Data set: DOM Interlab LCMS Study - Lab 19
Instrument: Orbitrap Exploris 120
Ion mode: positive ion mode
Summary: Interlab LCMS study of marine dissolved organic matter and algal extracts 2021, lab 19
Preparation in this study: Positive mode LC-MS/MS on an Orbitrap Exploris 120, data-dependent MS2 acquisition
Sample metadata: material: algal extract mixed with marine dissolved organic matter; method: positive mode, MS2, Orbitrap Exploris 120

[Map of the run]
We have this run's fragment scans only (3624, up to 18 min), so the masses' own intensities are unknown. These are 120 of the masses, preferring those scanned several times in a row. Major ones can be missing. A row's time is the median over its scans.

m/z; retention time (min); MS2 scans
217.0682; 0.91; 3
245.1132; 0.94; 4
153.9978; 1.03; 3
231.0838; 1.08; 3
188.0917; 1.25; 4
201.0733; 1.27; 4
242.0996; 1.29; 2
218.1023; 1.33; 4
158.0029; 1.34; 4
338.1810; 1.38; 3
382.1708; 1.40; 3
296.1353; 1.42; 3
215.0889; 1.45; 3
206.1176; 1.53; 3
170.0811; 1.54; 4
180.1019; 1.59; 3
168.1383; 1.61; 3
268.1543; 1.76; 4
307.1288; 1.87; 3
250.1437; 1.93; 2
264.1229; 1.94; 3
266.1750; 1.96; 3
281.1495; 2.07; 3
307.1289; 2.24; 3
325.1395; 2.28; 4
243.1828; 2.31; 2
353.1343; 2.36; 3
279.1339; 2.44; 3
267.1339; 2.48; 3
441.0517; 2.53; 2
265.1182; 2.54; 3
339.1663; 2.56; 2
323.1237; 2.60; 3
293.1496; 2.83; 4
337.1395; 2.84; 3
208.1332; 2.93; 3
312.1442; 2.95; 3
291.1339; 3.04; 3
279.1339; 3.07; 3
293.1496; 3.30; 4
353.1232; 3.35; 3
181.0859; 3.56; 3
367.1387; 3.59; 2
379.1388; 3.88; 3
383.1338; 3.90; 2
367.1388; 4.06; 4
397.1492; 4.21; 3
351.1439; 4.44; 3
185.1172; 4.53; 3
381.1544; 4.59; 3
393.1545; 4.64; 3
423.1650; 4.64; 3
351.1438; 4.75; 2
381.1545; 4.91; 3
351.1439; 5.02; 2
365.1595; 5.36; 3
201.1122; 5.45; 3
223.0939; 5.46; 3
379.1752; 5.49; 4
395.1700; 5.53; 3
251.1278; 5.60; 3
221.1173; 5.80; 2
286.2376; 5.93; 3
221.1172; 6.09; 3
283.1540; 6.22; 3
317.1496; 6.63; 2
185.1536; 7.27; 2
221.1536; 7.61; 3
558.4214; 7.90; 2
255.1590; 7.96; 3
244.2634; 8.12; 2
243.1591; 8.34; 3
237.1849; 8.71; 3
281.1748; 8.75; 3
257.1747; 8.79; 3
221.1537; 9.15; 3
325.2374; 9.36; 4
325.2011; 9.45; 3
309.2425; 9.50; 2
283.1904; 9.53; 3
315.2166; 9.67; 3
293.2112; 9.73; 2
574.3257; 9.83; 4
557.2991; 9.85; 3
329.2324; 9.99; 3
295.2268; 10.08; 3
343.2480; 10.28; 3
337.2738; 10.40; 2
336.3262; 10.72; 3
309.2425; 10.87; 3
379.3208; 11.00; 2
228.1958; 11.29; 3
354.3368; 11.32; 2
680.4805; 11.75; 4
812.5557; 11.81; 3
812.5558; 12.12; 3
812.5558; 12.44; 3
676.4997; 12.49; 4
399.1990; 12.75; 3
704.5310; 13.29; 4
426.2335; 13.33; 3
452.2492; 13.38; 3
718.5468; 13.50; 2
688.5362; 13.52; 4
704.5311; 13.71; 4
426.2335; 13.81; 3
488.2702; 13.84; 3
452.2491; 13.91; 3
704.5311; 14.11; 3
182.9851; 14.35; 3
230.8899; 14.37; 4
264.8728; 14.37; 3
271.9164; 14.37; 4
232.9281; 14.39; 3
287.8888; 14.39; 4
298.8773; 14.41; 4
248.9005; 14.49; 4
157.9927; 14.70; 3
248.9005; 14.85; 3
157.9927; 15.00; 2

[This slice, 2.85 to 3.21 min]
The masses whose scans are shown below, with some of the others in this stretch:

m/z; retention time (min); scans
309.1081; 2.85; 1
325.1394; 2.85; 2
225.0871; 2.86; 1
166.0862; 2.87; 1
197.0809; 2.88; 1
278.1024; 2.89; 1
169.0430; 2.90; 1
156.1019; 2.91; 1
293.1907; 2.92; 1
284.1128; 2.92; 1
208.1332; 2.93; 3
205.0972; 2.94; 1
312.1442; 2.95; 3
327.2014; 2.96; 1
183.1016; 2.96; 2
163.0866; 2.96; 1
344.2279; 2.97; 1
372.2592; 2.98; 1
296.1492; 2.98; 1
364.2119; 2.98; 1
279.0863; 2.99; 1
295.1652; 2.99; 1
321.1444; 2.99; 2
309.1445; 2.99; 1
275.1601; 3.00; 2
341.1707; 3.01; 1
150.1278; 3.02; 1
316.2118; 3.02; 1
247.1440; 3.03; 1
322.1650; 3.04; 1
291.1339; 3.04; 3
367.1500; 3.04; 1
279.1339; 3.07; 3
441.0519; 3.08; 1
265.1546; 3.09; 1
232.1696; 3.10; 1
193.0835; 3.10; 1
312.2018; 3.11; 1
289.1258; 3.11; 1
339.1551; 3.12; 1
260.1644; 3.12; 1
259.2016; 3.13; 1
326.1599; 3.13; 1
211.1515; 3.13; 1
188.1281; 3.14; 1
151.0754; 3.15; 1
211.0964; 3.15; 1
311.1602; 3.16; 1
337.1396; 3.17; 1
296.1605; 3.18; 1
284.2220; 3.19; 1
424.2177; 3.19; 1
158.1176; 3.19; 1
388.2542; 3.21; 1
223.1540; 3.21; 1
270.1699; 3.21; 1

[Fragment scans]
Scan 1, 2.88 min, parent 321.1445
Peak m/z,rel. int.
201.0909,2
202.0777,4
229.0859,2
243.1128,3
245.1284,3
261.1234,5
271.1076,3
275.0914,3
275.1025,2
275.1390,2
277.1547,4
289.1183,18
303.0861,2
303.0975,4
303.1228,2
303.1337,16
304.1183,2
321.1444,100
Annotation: Ion C16H21N2O5+, likely [M+H]+ of C16H20N2O5; structure open.
Assigned peaks: 201.0909 C13H13O2+ (loss of C3H8N2O3) | 229.0859 C14H13O3+ (loss of C2H8N2O2) | 243.1128 C14H15N2O2+ (loss of C2H6O3) | 245.1284 C14H17N2O2+ (loss of C2H4O3) | 261.1234 C14H17N2O3+ (loss of C2H4O2) | 271.1076 C15H15N2O3+ | 275.0914 C15H15O5+ (loss of CH6N2) | 275.1025 C14H15N2O4+ (loss of C2H6O) | 275.1390 C15H19N2O3+ (loss of CH2O2) | 277.1547 C15H21N2O3+ (loss of CO2) | 289.1183 C15H17N2O4+ (loss of CH4O) | 303.1337 C16H19N2O4+ (loss of H2O) | 304.1183 C16H18NO5+ (loss of NH3) | 321.1444 C16H21N2O5+ (precursor)

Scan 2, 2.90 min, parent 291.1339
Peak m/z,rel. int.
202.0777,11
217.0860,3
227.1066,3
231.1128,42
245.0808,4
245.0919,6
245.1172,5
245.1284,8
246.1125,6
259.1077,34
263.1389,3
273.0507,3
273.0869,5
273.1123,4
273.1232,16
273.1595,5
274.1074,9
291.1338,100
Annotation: The ion is C15H19N2O4+.
Assigned peaks: 217.0860 C13H13O3+ (loss of C2H6N2O) | 231.1128 C13H15N2O2+ (loss of C2H4O2) | 245.0808 C14H13O4+ (loss of CH6N2) | 245.0919 C13H13N2O3+ (loss of C2H6O) | 245.1284 C14H17N2O2+ (loss of CH2O2) | 246.1125 C14H16NO3+ (loss of CH3NO) | 259.1077 C14H15N2O3+ (loss of CH4O) | 263.1389 C14H19N2O3+ (loss of CO) | 273.1232 C15H17N2O3+ (loss of H2O) | 274.1074 C15H16NO4+ (loss of NH3) | 291.1338 C15H19N2O4+ (precursor)

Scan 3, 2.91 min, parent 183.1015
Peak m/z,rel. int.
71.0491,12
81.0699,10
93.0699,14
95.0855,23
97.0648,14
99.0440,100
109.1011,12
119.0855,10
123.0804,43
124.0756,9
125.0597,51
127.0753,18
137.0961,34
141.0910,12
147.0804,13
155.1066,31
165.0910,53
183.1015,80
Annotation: Ion C10H15O3+, likely [M+H]+ of C10H14O3; structure open.
Assigned peaks: 71.0491 C4H7O+ (loss of C6H8O2) | 81.0699 C6H9+ (loss of C4H6O3) | 93.0699 C7H9+ (loss of C3H6O3) | 95.0855 C7H11+ (loss of C3H4O3) | 97.0648 C6H9O+ (loss of C4H6O2) | 99.0440 C5H7O2+ (loss of C5H8O) | 109.1011 C8H13+ (loss of C2H2O3) | 119.0855 C9H11+ (loss of CH2O2 + H2O) | 125.0597 C7H9O2+ (loss of C3H6O) | 127.0753 C7H11O2+ (loss of C3H4O) | 141.0910 C8H13O2+ (loss of C2H2O) | 147.0804 C10H11O+ (loss of 2 H2O) | 155.1066 C9H15O2+ (loss of CO) | 165.0910 C10H13O2+ (loss of H2O) | 183.1015 C10H15O3+ (precursor)

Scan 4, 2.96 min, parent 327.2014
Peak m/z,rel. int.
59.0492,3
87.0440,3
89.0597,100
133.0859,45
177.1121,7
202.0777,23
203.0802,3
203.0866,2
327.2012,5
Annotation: [M+H]+ of C14H30O8: heptaethylene glycol, OCCOCCOCCOCCOCCOCCOCCO. Likely class: Organooxygen compounds.
Structure candidates for C14H30O8 [M+H]+, most likely first: heptaethylene glycol, OCCOCCOCCOCCOCCOCCOCCO (0.95) | something else (0.05)
Assigned peaks: 89.0597 C4H9O2+ (*CCOCCO) | 133.0859 C6H13O3+ (*CCOCCOCCO) | 177.1121 C8H17O4+ (*CCOCCOCCOCCO) | 327.2012 C14H31O8+ (precursor)

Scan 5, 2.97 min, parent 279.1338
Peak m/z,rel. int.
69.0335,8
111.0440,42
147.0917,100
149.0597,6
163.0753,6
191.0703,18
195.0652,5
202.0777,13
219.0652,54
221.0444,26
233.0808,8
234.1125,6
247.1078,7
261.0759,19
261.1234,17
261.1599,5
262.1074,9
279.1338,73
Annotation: The ion is C14H19N2O4+.
Assigned peaks: 69.0335 C4H5O+ | 111.0440 C6H7O2+ (loss of C8H12N2O2) | 147.0917 C9H11N2+ (loss of C5H8O4) | 149.0597 C9H9O2+ (loss of C5H10N2O2) | 163.0753 C10H11O2+ (loss of C4H8N2O2) | 191.0703 C11H11O3+ (loss of C3H8N2O) | 195.0652 C10H11O4+ (loss of C4H8N2) | 219.0652 C12H11O4+ (loss of C2H8N2) | 233.0808 C13H13O4+ (loss of CH6N2) | 234.1125 C13H16NO3+ (loss of CH3NO) | 247.1078 C13H15N2O3+ (loss of CH4O) | 261.1234 C14H17N2O3+ (loss of H2O) | 262.1074 C14H16NO4+ (loss of NH3) | 279.1338 C14H19N2O4+ (precursor)

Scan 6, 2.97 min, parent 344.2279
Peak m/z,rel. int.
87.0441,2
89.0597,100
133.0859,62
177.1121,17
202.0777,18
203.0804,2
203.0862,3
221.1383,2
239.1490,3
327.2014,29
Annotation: Appears at about the same time as scan 4, and the two masses fit one molecule, C14H30O8, as [M+H]+ there and [M+NH4]+ here. [M+NH4]+ of C14H30O8: heptaethylene glycol, OCCOCCOCCOCCOCCOCCOCCO. Likely class: Organooxygen compounds.
Structure candidates for C14H30O8 [M+NH4]+, most likely first: heptaethylene glycol, OCCOCCOCCOCCOCCOCCOCCO (0.95) | something else (0.05)
Assigned peaks: 89.0597 C4H9O2+ (*CCOCCO) | 133.0859 C6H13O3+ (*CCOCCOCCO) | 177.1121 C8H17O4+ (*CCOCCOCCOCCO) | 327.2014 C14H31O8+ (loss of NH3)

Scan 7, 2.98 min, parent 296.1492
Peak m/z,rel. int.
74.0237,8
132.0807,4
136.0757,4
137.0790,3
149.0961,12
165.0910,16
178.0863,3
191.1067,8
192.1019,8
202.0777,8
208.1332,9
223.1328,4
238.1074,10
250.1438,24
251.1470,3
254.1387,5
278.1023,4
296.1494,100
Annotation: Ion C15H22NO5+, likely [M+H]+ of C15H21NO5; structure open.
Assigned peaks: 74.0237 C2H4NO2+ | 132.0807 C9H10N+ (loss of C6H12O5) | 136.0757 C8H10NO+ (loss of C7H12O4) | 149.0961 C10H13O+ (loss of C5H9NO4) | 165.0910 C10H13O2+ (loss of C5H9NO3) | 178.0863 C10H12NO2+ (loss of C5H10O3) | 191.1067 C12H15O2+ (loss of C3H7NO3) | 192.1019 C11H14NO2+ (loss of C4H8O3) | 208.1332 C12H18NO2+ (loss of C3H4O3) | 223.1328 C13H19O3+ (loss of C2H3NO2) | 238.1074 C12H16NO4+ (loss of C3H6O) | 250.1438 C14H20NO3+ (loss of CH2O2) | 254.1387 C13H20NO4+ (loss of C2H2O) | 296.1494 C15H22NO5+ (precursor)

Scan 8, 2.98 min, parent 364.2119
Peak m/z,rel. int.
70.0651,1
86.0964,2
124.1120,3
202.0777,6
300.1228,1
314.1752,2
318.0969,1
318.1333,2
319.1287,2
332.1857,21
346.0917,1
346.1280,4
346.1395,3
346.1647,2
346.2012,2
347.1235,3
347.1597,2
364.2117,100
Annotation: Ion C20H30NO5+, likely [M+H]+ of C20H29NO5; structure open.
Assigned peaks: 70.0651 C4H8N+ | 86.0964 C5H12N+ | 124.1120 C8H14N+ | 314.1752 C19H24NO3+ | 332.1857 C19H26NO4+ (loss of CH4O) | 346.2012 C20H28NO4+ (loss of H2O) | 364.2117 C20H30NO5+ (precursor)

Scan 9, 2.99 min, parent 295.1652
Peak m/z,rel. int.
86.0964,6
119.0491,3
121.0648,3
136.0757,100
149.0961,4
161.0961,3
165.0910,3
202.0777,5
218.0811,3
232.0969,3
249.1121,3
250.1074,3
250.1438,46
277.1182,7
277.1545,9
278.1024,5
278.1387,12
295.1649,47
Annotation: Ion C15H23N2O4+, likely [M+H]+ of C15H22N2O4; structure open. Likely class: Carboxylic acids and derivatives.
Assigned peaks: 86.0964 C5H12N+ | 136.0757 C8H10NO+ (loss of C7H13NO3) | 250.1438 C14H20NO3+ (loss of CH3NO) | 277.1545 C15H21N2O3+ (loss of H2O) | 278.1387 C15H20NO4+ (loss of NH3) | 295.1649 C15H23N2O4+ (precursor)

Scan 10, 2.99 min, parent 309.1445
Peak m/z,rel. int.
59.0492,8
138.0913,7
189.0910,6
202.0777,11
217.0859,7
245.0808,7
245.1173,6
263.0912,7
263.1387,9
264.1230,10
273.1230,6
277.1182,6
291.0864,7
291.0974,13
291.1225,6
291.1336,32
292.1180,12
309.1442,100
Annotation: The ion is C15H21N2O5+.
Assigned peaks: 59.0492 C3H7O+ | 138.0913 C8H12NO+ (loss of C7H9NO4) | 189.0910 C12H13O2+ (loss of C3H8N2O3) | 217.0859 C13H13O3+ (loss of C2H8N2O2) | 245.0808 C14H13O4+ | 263.0912 C14H15O5+ (loss of CH6N2) | 263.1387 C14H19N2O3+ (loss of CH2O2) | 264.1230 C14H18NO4+ (loss of CH3NO) | 273.1230 C15H17N2O3+ (loss of 2 H2O) | 277.1182 C14H17N2O4+ (loss of CH4O) | 291.1336 C15H19N2O4+ (loss of H2O) | 292.1180 C15H18NO5+ (loss of NH3) | 309.1442 C15H21N2O5+ (precursor)

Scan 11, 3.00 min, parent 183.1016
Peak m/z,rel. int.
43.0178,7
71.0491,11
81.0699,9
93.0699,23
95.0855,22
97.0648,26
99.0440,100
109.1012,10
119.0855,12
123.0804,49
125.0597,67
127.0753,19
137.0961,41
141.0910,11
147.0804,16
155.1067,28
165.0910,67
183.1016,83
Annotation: The ion is C10H15O3+.
Assigned peaks: 43.0178 C2H3O+ (loss of C8H12O2) | 71.0491 C4H7O+ (loss of C6H8O2) | 81.0699 C6H9+ (loss of C4H6O3) | 93.0699 C7H9+ (loss of C3H6O3) | 95.0855 C7H11+ (loss of C3H4O3) | 97.0648 C6H9O+ (loss of C4H6O2) | 99.0440 C5H7O2+ (loss of C5H8O) | 109.1012 C8H13+ (loss of C2H2O3) | 119.0855 C9H11+ (loss of CH2O2 + H2O) | 125.0597 C7H9O2+ (loss of C3H6O) | 127.0753 C7H11O2+ (loss of C3H4O) | 141.0910 C8H13O2+ (loss of C2H2O) | 147.0804 C10H11O+ (loss of 2 H2O) | 155.1067 C9H15O2+ (loss of CO) | 165.0910 C10H13O2+ (loss of H2O) | 183.1016 C10H15O3+ (precursor)

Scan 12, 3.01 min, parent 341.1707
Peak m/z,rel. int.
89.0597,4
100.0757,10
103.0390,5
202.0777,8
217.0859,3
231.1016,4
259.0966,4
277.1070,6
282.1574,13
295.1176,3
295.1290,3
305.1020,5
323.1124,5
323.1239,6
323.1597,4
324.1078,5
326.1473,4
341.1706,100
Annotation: Best ion formula, uncertain: C16H25N2O6+. Another ion of the same compound would help confirm this.
Assigned peaks: 89.0597 C4H9O2+ | 100.0757 C5H10NO+ | 103.0390 C4H7O3+ | 217.0859 C13H13O3+ | 231.1016 C14H15O3+ | 259.0966 C15H15O4+ | 277.1070 C15H17O5+ | 282.1574 C14H22N2O4+• | 295.1176 C15H19O6+ (loss of CH6N2) | 295.1290 C14H19N2O5+ (loss of C2H6O) | 323.1597 C16H23N2O5+ (loss of H2O) | 326.1473 C15H22N2O6+• | 341.1706 C16H25N2O6+ (precursor)

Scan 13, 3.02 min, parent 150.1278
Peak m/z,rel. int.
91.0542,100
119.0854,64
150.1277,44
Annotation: The ion is C10H16N+. Likely class: Benzene and substituted derivatives.
Assigned peaks: 91.0542 C7H7+ (loss of C3H9N) | 119.0854 C9H11+ (loss of CH5N) | 150.1277 C10H16N+ (precursor)

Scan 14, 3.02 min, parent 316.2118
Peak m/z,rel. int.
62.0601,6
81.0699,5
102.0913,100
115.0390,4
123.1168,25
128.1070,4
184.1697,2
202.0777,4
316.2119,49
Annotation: Ion C16H30NO5+, likely [M+H]+ of C16H29NO5; structure open. Likely class: Fatty Acyls.
Structure candidates for C16H29NO5 [M+H]+, most likely first: COC(=O)CCC(=O)OCCN1C(C)(C)CC(O)CC1(C)C (0.11) | CC1(C)CC(OC(=O)CCCC(=O)O)CC(C)(C)N1CCO (in silico) (0.03) | COC(=O)CCC(=O)OC1CC(C)(C)N(CCO)C(C)(C)C1 (in silico) (0.03) | something else (0.83)
Assigned peaks: 62.0601 C2H8NO+ | 81.0699 C6H9+ | 102.0913 C5H12NO+ | 115.0390 C5H7O3+ | 128.1070 C7H14NO+ (loss of C9H16O4) | 316.2119 C16H30NO5+ (precursor)

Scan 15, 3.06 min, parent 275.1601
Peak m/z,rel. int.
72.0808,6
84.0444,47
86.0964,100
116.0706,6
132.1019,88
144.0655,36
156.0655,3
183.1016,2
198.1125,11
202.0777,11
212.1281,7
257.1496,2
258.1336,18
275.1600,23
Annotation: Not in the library, but it fragments like gamma-Glutamylleucine (CC(C)CC(N=C(O)CCC(N)C(=O)O)C(=O)O) offset by +14.0157 = +CH2. Likely C12H22N2O5, observed as [M+H]+. Reads as one more CH2 (methylated form or homolog).
Assigned peaks: 84.0444 C4H6NO+ (loss of C8H17NO4) | 86.0964 C5H12N+ (loss of C7H11NO5) | 116.0706 C5H10NO2+ (loss of C7H13NO3) | 132.1019 C6H14NO2+ (loss of C6H9NO3) | 144.0655 C6H10NO3+ (loss of C6H13NO2) | 156.0655 C7H10NO3+ (loss of C5H13NO2) | 183.1016 C10H15O3+ (loss of C2H8N2O2) | 198.1125 C10H16NO3+ (loss of C2H7NO2) | 212.1281 C11H18NO3+ (loss of CH5NO2) | 257.1496 C12H21N2O4+ (loss of H2O) | 258.1336 C12H20NO5+ (loss of NH3) | 275.1600 C12H23N2O5+ (precursor)

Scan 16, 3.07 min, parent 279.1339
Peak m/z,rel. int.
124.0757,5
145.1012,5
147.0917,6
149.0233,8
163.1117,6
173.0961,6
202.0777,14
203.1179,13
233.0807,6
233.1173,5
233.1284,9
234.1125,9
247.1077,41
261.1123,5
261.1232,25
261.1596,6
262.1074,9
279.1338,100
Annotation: The ion is C14H19N2O4+. Possibly formed in the source.
Assigned peaks: 124.0757 C7H10NO+ (loss of C7H9NO3) | 145.1012 C11H13+ (loss of C3H6N2O4) | 147.0917 C9H11N2+ (loss of C5H8O4) | 149.0233 C8H5O3+ (loss of C6H14N2O) | 163.1117 C11H15O+ (loss of C3H4N2O3) | 173.0961 C12H13O+ (loss of C2H6N2O3) | 203.1179 C12H15N2O+ (loss of C2H4O3) | 233.0807 C13H13O4+ (loss of CH6N2) | 233.1284 C13H17N2O2+ (loss of CH2O2) | 234.1125 C13H16NO3+ (loss of CH3NO) | 247.1077 C13H15N2O3+ (loss of CH4O) | 261.1232 C14H17N2O3+ (loss of H2O) | 262.1074 C14H16NO4+ (loss of NH3) | 279.1338 C14H19N2O4+ (precursor)

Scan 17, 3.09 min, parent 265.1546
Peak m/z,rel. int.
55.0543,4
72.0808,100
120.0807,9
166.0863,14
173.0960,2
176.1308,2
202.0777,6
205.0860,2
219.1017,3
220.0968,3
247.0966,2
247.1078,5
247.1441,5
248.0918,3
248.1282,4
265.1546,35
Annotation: Ion C14H21N2O3+, likely [M+H]+ of C14H20N2O3; structure open. Likely class: Carboxylic acids and derivatives.
Structure candidates for C14H20N2O3 [M+H]+, most likely first: Valylphenylalanine, CC(C)C(N)C(=O)NC(Cc1ccccc1)C(=O)O (0.24) | something else (0.76)
Assigned peaks: 72.0808 C4H10N+ (loss of C10H11NO3) | 120.0807 C8H10N+ (loss of C6H11NO3) | 166.0863 C9H12NO2+ (loss of C5H9NO) | 247.1441 C14H19N2O2+ (loss of H2O) | 265.1546 C14H21N2O3+ (precursor)

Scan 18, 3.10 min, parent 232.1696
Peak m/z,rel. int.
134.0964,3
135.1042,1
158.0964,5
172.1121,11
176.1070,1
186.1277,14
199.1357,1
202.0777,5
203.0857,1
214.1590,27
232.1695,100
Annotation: Ion C15H22NO+, likely [M+H]+ of C15H21NO; structure open.
Assigned peaks: 134.0964 C9H12N+ (loss of C6H10O) | 158.0964 C11H12N+ (loss of C4H10O) | 172.1121 C12H14N+ (loss of C3H8O) | 186.1277 C13H16N+ (loss of C2H6O) | 214.1590 C15H20N+ (loss of H2O) | 232.1695 C15H22NO+ (precursor)

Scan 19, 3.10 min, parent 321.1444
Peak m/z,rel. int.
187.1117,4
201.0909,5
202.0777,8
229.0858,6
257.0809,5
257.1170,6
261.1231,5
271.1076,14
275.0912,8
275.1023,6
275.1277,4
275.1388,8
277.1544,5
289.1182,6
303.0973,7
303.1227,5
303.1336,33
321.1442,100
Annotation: The ion is C16H21N2O5+.
Assigned peaks: 187.1117 C13H15O+ (loss of C3H6N2O4) | 201.0909 C13H13O2+ (loss of C3H8N2O3) | 229.0858 C14H13O3+ (loss of C2H8N2O2) | 257.0809 C15H13O4+ | 261.1231 C14H17N2O3+ (loss of C2H4O2) | 271.1076 C15H15N2O3+ | 275.0912 C15H15O5+ (loss of CH6N2) | 275.1023 C14H15N2O4+ (loss of C2H6O) | 275.1388 C15H19N2O3+ (loss of CH2O2) | 277.1544 C15H21N2O3+ (loss of CO2) | 289.1182 C15H17N2O4+ (loss of CH4O) | 303.1336 C16H19N2O4+ (loss of H2O) | 321.1442 C16H21N2O5+ (precursor)

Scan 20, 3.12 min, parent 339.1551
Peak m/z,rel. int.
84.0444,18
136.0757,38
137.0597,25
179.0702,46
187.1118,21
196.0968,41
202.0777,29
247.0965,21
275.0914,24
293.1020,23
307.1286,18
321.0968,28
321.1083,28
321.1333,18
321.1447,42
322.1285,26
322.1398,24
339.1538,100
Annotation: Ion C16H23N2O6+, likely [M+H]+ of C16H22N2O6; structure open.
Assigned peaks: 84.0444 C4H6NO+ | 136.0757 C8H10NO+ | 137.0597 C8H9O2+ | 179.0702 C10H11O3+ (loss of C6H12N2O3) | 187.1118 C13H15O+ (loss of C3H8N2O5) | 196.0968 C10H14NO3+ (loss of C6H9NO3) | 247.0965 C14H15O4+ (loss of C2H8N2O2) | 275.0914 C15H15O5+ | 293.1020 C15H17O6+ (loss of CH6N2) | 307.1286 C15H19N2O5+ (loss of CH4O) | 321.1447 C16H21N2O5+ (loss of H2O) | 322.1285 C16H20NO6+ (loss of NH3) | 339.1538 C16H23N2O6+ (precursor)

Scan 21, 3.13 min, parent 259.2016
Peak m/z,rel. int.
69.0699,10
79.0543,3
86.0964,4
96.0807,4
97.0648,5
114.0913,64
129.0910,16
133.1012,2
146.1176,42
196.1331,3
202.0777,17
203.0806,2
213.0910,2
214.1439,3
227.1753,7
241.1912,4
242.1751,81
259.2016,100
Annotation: Ion C13H27N2O3+, likely [M+H]+ of C13H26N2O3; structure open. Likely class: Fatty Acyls.
Structure candidates for C13H26N2O3 [M+H]+, most likely first: methyl 6-(6-aminohexanoylamino)hexanoate, COC(=O)CCCCCNC(=O)CCCCCN (in silico) (0.21) | something else (0.79)
Assigned peaks: 69.0699 C5H9+ (loss of C8H18N2O3) | 86.0964 C5H12N+ (loss of C8H15NO3) | 96.0807 C6H10N+ (loss of C7H17NO3) | 97.0648 C6H9O+ (loss of C7H18N2O2) | 114.0913 C6H12NO+ (loss of C7H15NO2) | 129.0910 C7H13O2+ (loss of C6H14N2O) | 146.1176 C7H16NO2+ (loss of C6H11NO) | 227.1753 C12H23N2O2+ (loss of CH4O) | 241.1912 C13H25N2O2+ (loss of H2O) | 242.1751 C13H24NO3+ (loss of NH3) | 259.2016 C13H27N2O3+ (precursor)

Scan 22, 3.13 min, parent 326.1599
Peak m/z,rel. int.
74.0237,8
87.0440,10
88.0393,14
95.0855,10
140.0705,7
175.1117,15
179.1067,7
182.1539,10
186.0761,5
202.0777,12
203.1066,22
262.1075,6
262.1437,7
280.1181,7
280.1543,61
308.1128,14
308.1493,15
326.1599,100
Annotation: Ion C16H24NO6+, likely [M+H]+ of C16H23NO6; structure open. Likely class: Carboxylic acids and derivatives.
Assigned peaks: 74.0237 C2H4NO2+ | 87.0440 C4H7O2+ | 88.0393 C3H6NO2+ | 95.0855 C7H11+ | 140.0705 C7H10NO2+ (loss of C9H14O4) | 175.1117 C12H15O+ (loss of C4H9NO5) | 179.1067 C11H15O2+ (loss of C5H9NO4) | 182.1539 C11H20NO+ (loss of C5H4O5) | 186.0761 C8H12NO4+ (loss of C8H12O2) | 203.1066 C13H15O2+ (loss of C3H9NO4) | 262.1075 C14H16NO4+ | 262.1437 C15H20NO3+ (loss of CH2O2 + H2O) | 280.1181 C14H18NO5+ (loss of C2H6O) | 280.1543 C15H22NO4+ (loss of CH2O2) | 308.1493 C16H22NO5+ (loss of H2O) | 326.1599 C16H24NO6+ (precursor)

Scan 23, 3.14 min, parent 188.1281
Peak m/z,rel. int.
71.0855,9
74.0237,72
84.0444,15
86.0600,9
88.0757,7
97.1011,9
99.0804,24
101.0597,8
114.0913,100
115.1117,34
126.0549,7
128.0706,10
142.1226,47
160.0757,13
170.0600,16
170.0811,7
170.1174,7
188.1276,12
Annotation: Tentatively 2-amino-4-oxononanoic acid, CCCCCC(=O)CC(N)C(=O)O (C9H17NO3, [M+H]+).
Structure candidates for C9H17NO3 [M+H]+, most likely first: 2-amino-4-oxononanoic acid, CCCCCC(=O)CC(N)C(=O)O (0.63) | something else (0.37)
Assigned peaks: 71.0855 C5H11+ (loss of C4H7NO3) | 74.0237 C2H4NO2+ (loss of C7H14O) | 84.0444 C4H6NO+ (loss of C5H12O2) | 86.0600 C4H8NO+ (loss of C5H10O2) | 88.0757 C4H10NO+ (loss of C5H8O2) | 97.1011 C7H13+ (loss of C2H5NO3) | 99.0804 C6H11O+ (loss of C3H7NO2) | 101.0597 C5H9O2+ (loss of C4H9NO) | 114.0913 C6H12NO+ (loss of C3H6O2) | 115.1117 C7H15O+ (loss of C2H3NO2) | 126.0549 C6H8NO2+ | 128.0706 C6H10NO2+ (loss of C3H8O) | 142.1226 C8H16NO+ (loss of CH2O2) | 170.1174 C9H16NO2+ (loss of H2O) | 188.1276 C9H18NO3+ (precursor)

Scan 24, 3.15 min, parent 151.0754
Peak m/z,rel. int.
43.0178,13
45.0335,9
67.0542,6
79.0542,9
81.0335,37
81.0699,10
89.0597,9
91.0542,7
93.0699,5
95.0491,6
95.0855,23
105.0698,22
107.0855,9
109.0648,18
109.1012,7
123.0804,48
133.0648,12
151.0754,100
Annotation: The ion is C9H11O2+.
Assigned peaks: 43.0178 C2H3O+ (loss of C7H8O) | 45.0335 C2H5O+ (loss of C7H6O) | 67.0542 C5H7+ (loss of C4H4O2) | 79.0542 C6H7+ (loss of C3H4O2) | 81.0335 C5H5O+ (loss of C4H6O) | 81.0699 C6H9+ (loss of C3H2O2) | 91.0542 C7H7+ (loss of C2H4O2) | 93.0699 C7H9+ (loss of C2H2O2) | 95.0491 C6H7O+ (loss of C3H4O) | 95.0855 C7H11+ (loss of C2O2) | 105.0698 C8H9+ (loss of CH2O2) | 107.0855 C8H11+ (loss of CO2) | 109.0648 C7H9O+ (loss of C2H2O) | 133.0648 C9H9O+ (loss of H2O) | 151.0754 C9H11O2+ (precursor)

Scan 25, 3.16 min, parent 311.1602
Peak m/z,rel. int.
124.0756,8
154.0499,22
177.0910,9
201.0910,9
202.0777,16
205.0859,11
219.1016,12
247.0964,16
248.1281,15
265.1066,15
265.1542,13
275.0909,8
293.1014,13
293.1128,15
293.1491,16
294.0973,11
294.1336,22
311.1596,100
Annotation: The ion is C15H23N2O5+.
Assigned peaks: 124.0756 C7H10NO+ (loss of C8H13NO4) | 154.0499 C7H8NO3+ (loss of C8H15NO2) | 177.0910 C11H13O2+ (loss of C4H10N2O3) | 201.0910 C13H13O2+ | 205.0859 C12H13O3+ (loss of C3H10N2O2) | 219.1016 C13H15O3+ (loss of C2H8N2O2) | 247.0964 C14H15O4+ | 248.1281 C14H18NO3+ (loss of CH5NO2) | 265.1066 C14H17O5+ (loss of CH6N2) | 265.1542 C14H21N2O3+ (loss of CH2O2) | 293.1491 C15H21N2O4+ (loss of H2O) | 294.1336 C15H20NO5+ (loss of NH3) | 311.1596 C15H23N2O5+ (precursor)

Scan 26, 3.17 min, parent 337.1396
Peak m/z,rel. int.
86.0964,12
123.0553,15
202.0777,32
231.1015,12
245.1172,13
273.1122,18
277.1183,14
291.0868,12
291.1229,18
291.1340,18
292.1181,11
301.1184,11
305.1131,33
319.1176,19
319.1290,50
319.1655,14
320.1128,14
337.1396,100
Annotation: Best ion formula, uncertain: C16H21N2O6+.
Assigned peaks: 86.0964 C5H12N+ | 123.0553 C6H7N2O+ | 231.1015 C14H15O3+ (loss of C2H6N2O3) | 245.1172 C15H17O3+ (loss of CH4N2O3) | 277.1183 C14H17N2O4+ (loss of C2H4O2) | 291.0868 C15H15O6+ (loss of CH6N2) | 291.1340 C15H19N2O4+ (loss of CH2O2) | 292.1181 C15H18NO5+ (loss of CH3NO) | 301.1184 C16H17N2O4+ (loss of 2 H2O) | 305.1131 C15H17N2O5+ (loss of CH4O) | 319.1290 C16H19N2O5+ (loss of H2O) | 320.1128 C16H18NO6+ (loss of NH3) | 337.1396 C16H21N2O6+ (precursor)

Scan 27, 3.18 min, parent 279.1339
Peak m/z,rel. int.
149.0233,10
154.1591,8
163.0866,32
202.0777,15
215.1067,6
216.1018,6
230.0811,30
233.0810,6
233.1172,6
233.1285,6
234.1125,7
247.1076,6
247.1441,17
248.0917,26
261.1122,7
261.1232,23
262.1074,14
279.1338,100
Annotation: Best ion formula, uncertain: C14H19N2O4+. Possibly formed in the source.
Assigned peaks: 149.0233 C8H5O3+ (loss of C6H14N2O) | 163.0866 C9H11N2O+ (loss of C5H8O3) | 216.1018 C13H14NO2+ (loss of CH5NO2) | 230.0811 C13H12NO3+ | 233.0810 C13H13O4+ (loss of CH6N2) | 233.1285 C13H17N2O2+ (loss of CH2O2) | 234.1125 C13H16NO3+ (loss of CH3NO) | 247.1076 C13H15N2O3+ (loss of CH4O) | 248.0917 C13H14NO4+ (loss of CH5N) | 261.1232 C14H17N2O3+ (loss of H2O) | 262.1074 C14H16NO4+ (loss of NH3) | 279.1338 C14H19N2O4+ (precursor)

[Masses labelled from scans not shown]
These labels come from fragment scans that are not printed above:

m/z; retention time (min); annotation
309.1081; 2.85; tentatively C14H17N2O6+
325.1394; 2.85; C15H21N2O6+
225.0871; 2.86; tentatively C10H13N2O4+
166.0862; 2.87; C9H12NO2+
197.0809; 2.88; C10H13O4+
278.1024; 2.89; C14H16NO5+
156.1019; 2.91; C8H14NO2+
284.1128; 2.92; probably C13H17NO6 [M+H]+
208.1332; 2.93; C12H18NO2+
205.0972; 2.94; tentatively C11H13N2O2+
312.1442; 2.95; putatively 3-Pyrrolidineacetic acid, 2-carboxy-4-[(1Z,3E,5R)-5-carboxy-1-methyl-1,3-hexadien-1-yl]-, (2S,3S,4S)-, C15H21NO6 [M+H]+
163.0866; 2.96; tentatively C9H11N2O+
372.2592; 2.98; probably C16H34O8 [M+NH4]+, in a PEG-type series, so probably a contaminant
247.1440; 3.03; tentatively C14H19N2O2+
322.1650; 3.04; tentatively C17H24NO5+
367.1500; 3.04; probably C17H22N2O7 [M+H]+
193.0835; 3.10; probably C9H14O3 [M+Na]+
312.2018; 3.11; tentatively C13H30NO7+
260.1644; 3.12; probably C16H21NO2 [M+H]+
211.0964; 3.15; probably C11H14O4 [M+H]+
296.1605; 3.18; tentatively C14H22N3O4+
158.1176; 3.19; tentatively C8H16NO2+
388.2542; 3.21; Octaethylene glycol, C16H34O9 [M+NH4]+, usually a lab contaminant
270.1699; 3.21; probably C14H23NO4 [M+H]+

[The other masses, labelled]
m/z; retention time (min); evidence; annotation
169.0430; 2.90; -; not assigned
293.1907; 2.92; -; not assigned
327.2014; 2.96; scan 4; heptaethylene glycol, C14H30O8 [M+H]+, usually a lab contaminant
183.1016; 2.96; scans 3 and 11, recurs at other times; probably C10H14O3 [M+H]+ (perhaps background, or a peak's tail)
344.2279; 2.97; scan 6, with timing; probably [M+NH4]+ of the molecule that gives 327.2014 (heptaethylene glycol), usually a lab contaminant
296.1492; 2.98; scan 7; probably C15H21NO5 [M+H]+
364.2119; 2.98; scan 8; probably C20H29NO5 [M+H]+
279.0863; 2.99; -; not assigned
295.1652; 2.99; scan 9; probably C15H22N2O4 [M+H]+
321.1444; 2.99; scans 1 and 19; probably C16H20N2O5 [M+H]+
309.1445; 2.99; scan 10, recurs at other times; C15H21N2O5+ (perhaps background, or a peak's tail)
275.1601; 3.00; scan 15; probably C12H22N2O5 [M+H]+
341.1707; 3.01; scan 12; tentatively C16H25N2O6+
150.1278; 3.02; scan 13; C10H16N+
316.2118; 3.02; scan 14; probably C16H29NO5 [M+H]+
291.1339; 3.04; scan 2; C15H19N2O4+
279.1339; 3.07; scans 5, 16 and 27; C14H19N2O4+
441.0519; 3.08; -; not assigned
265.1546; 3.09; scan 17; probably C14H20N2O3 [M+H]+
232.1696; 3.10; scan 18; probably C15H21NO [M+H]+
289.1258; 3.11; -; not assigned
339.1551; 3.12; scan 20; probably C16H22N2O6 [M+H]+
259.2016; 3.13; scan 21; probably C13H26N2O3 [M+H]+
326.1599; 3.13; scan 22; probably C16H23NO6 [M+H]+
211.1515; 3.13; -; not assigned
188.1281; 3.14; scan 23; tentatively 2-amino-4-oxononanoic acid, C9H17NO3 [M+H]+
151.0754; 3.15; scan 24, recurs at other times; C9H11O2+ (perhaps background, or a peak's tail)
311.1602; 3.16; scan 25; C15H23N2O5+
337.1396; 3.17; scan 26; tentatively C16H21N2O6+
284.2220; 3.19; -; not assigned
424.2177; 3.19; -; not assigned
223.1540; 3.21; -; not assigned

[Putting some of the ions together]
- At 2.96 min, 2 masses probably come from one molecule, heptaethylene glycol (C14H30O8), usually a lab contaminant: 327.2014 [M+H]+ and 344.2279 [M+NH4]+.